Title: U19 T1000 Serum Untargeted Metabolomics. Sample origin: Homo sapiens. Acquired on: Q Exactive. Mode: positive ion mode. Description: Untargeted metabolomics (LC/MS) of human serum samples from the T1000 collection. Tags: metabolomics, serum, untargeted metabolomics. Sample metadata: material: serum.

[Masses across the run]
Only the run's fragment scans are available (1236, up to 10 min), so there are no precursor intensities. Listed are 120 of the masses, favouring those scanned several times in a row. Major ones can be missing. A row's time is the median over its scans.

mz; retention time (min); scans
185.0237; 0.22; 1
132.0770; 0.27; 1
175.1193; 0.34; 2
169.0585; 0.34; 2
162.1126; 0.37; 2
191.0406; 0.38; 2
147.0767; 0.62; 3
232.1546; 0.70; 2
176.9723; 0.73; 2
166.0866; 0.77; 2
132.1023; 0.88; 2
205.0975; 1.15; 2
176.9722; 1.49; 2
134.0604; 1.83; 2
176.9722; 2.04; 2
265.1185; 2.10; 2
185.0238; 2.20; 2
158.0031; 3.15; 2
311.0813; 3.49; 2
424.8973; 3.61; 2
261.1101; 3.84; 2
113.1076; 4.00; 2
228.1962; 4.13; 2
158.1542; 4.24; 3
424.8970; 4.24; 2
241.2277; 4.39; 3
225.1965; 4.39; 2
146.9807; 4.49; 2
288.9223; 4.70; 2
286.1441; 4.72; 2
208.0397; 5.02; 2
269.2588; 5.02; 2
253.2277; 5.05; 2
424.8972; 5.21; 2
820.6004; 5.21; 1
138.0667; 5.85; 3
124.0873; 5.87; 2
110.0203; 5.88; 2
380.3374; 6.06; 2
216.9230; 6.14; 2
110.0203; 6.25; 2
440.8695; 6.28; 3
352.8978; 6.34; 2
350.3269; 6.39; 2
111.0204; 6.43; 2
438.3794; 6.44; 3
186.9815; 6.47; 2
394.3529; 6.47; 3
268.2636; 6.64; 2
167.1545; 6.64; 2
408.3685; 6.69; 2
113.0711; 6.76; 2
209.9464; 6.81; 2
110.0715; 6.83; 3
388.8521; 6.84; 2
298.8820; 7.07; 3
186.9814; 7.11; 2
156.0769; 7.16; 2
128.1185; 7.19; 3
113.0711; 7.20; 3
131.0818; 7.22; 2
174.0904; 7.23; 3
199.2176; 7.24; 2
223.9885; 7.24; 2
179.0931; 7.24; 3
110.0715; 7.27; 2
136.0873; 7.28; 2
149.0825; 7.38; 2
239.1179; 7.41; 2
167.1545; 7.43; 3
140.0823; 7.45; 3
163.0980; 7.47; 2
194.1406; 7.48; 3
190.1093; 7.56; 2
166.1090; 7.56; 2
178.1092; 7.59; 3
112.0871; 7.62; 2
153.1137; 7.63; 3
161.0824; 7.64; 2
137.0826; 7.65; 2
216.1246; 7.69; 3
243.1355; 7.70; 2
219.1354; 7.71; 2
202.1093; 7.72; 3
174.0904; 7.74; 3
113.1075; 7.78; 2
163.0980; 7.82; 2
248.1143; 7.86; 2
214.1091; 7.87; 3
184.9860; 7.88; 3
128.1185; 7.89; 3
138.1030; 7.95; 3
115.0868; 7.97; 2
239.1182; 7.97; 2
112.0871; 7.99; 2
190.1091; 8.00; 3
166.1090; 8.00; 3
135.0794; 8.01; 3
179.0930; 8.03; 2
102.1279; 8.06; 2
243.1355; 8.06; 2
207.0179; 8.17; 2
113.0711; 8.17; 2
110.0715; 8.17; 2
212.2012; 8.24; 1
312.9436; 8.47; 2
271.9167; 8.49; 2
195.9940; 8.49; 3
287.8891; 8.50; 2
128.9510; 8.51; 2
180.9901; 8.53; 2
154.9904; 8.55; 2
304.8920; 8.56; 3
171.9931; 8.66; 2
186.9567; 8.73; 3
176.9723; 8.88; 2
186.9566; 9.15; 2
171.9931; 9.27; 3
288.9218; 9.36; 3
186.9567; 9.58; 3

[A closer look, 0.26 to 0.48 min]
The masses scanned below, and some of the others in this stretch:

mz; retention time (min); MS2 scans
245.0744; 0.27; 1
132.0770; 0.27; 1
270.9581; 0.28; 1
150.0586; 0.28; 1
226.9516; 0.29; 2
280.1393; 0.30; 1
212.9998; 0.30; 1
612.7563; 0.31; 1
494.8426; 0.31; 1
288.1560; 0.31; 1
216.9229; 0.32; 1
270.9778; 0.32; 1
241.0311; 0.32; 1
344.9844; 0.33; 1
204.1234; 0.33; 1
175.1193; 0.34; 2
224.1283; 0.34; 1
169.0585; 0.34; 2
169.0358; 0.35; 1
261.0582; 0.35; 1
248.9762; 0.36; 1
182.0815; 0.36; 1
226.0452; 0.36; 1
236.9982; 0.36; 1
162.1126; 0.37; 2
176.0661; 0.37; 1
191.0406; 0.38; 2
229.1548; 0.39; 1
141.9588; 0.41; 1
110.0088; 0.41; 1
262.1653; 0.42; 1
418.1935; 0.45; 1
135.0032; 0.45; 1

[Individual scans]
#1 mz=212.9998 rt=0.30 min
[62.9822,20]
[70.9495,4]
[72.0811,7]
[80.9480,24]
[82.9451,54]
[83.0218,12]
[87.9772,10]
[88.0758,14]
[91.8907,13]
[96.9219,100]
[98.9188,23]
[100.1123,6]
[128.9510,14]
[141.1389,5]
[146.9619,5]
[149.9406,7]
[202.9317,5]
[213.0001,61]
Reads as inorganic or metal-containing ion.

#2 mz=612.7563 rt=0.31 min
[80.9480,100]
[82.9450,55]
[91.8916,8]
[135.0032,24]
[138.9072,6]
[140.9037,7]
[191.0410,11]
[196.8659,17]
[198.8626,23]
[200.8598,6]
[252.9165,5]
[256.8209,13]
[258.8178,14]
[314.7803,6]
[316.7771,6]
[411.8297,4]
Reads as inorganic or metal-containing ion.

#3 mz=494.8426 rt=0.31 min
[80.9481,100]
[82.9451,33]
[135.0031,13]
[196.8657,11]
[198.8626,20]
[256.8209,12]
Reads as inorganic or metal-containing ion.

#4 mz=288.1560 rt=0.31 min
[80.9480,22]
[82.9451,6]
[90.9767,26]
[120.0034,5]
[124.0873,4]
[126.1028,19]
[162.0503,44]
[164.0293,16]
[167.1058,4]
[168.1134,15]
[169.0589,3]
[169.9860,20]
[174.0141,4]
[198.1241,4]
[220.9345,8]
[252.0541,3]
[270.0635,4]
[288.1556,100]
Losses from the precursor: C6H10O5 to 126.1028. By mass alone: 168.1134 C8H14N3O+, 126.1028 C6H12N3+, 124.0873 C6H10N3+. No confident formula. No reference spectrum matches.

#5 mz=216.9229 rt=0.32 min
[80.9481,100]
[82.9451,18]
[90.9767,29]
Reads as salt cluster ion (C2O2ClF3Na3+).

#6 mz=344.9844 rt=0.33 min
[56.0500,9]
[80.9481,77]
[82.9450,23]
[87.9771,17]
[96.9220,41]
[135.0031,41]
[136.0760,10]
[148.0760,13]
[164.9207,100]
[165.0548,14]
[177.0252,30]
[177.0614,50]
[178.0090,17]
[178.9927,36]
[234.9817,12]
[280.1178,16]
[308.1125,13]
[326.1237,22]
Losses from the precursor: C6H12O6 to 164.9207. By mass alone: 136.0760 C8H10NO+, 56.0500 C3H6N+. No confident formula. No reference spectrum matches.

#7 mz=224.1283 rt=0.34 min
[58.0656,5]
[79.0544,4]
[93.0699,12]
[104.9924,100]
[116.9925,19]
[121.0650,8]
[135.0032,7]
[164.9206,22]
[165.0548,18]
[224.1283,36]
Ion formula probably C12H18NO3+. Much of the strong signal is not assigned to this ion.

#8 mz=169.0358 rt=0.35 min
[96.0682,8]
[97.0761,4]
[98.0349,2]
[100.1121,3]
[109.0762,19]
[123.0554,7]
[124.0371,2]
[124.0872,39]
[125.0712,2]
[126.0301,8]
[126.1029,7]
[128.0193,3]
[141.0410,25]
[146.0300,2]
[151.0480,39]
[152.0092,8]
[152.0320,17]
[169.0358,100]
The ion is C5H5N4O3+.

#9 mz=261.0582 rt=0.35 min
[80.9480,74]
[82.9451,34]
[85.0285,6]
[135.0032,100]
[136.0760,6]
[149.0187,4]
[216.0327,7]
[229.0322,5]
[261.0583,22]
Ion formula probably C8H14NaO8+. Much of the strong signal is not assigned to this ion.

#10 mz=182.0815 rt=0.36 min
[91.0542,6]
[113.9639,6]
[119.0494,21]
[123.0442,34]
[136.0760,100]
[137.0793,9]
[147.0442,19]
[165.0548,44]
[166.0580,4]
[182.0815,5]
C9H11NO3, seen as [M+H]+. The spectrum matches Tyrosine, NC(Cc1ccc(O)cc1)C(=O)O (MSI level 2). Belongs to Organic acids and derivatives > Carboxylic acids and derivatives.
Peak formulas, by exact mass: 182.0815 = C9H12NO3+ precursor; 165.0548 = C9H9O3+ loss of NH3; 147.0442 = C9H7O2+ loss of H2O + NH3; 136.0760 = C8H10NO+ loss of CH2O2; 123.0442 = C7H7O2+ loss of C2H5NO; 119.0494 = C8H7O+ loss of CH5NO2; 91.0542 = C7H7+ loss of C2H5NO3

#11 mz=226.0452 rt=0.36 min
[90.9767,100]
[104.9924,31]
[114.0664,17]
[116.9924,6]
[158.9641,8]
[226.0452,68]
Comes out with scan 10, and the two masses fit one molecule, C9H11NO3, as [M+H]+ there and [M+2Na-H]+ here. Without that clue: Reads as inorganic or metal-containing ion.

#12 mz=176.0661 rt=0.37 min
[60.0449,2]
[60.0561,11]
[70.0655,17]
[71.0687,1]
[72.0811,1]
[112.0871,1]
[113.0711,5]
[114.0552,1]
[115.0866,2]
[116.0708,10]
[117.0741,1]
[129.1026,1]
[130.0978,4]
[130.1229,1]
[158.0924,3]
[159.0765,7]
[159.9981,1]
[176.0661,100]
Ion formula probably C5H10N3O4+. Possibly formed in the source.

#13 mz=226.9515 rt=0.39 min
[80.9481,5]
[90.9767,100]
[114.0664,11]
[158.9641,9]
Reads as salt cluster ion.

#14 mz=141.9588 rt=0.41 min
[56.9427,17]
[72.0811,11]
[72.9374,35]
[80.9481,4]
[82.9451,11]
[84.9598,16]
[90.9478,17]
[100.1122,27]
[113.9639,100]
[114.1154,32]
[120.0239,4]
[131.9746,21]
Reads as inorganic or metal-containing ion.

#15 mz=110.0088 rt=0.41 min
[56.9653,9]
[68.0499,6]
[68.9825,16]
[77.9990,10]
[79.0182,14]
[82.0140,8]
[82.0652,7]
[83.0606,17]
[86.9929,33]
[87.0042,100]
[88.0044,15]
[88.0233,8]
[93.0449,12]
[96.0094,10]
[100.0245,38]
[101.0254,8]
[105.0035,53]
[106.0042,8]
Reads as magnesium adduct ion (MgC3H4NO2+).

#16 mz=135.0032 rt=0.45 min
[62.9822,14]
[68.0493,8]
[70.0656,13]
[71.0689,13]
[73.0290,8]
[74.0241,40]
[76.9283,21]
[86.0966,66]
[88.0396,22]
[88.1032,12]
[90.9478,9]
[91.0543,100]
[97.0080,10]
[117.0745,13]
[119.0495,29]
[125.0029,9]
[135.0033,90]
No confident formula. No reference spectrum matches.

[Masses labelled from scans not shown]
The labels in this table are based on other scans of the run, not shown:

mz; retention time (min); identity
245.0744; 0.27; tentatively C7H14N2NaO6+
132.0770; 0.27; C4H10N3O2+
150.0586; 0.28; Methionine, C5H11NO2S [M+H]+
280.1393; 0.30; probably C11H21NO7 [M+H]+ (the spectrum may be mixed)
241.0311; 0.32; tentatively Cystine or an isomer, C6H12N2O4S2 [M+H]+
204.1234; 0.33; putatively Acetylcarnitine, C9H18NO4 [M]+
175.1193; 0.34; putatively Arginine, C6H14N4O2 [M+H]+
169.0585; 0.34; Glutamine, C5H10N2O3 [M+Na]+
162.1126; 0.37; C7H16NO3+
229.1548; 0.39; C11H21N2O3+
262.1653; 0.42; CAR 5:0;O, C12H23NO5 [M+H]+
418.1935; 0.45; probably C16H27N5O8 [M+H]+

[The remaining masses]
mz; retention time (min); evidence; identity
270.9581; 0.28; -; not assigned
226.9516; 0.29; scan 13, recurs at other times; probably a salt cluster ion (perhaps background, or a peak's tail)
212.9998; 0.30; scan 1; probably an inorganic or metal-containing ion
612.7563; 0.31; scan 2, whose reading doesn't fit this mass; not assigned
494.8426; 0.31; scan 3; probably an inorganic or metal-containing ion
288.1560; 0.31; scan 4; not assigned
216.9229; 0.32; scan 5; probably a salt cluster ion
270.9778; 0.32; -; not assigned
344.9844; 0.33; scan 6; not assigned
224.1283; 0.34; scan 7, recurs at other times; tentatively C12H18NO3+ (the spectrum may be mixed) (perhaps background, or a peak's tail)
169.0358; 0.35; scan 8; probably C5H5N4O3+
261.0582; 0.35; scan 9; tentatively C8H14NaO8+ (the spectrum may be mixed)
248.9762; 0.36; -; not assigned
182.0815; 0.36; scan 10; putatively Tyrosine, C9H11NO3 [M+H]+
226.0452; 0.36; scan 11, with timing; probably [M+2Na-H]+ of the molecule that gives 182.0815 (putatively Tyrosine)
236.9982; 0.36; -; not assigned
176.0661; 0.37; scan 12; tentatively C5H10N3O4+
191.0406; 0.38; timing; probably [M+2Na-H]+ of the molecule that gives 169.0585 (Glutamine)
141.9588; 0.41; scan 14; probably an inorganic or metal-containing ion
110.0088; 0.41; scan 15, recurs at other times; probably a magnesium adduct ion (perhaps background, or a peak's tail)
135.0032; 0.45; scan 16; not assigned

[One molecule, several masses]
- At 0.34 min, 2 masses probably come from one molecule, Glutamine (C5H10N2O3): 169.0585 [M+Na]+ and 191.0406 [M+2Na-H]+.
- At 0.36 min, 2 masses probably come from one molecule, putatively Tyrosine (C9H11NO3): 182.0815 [M+H]+ and 226.0452 [M+2Na-H]+.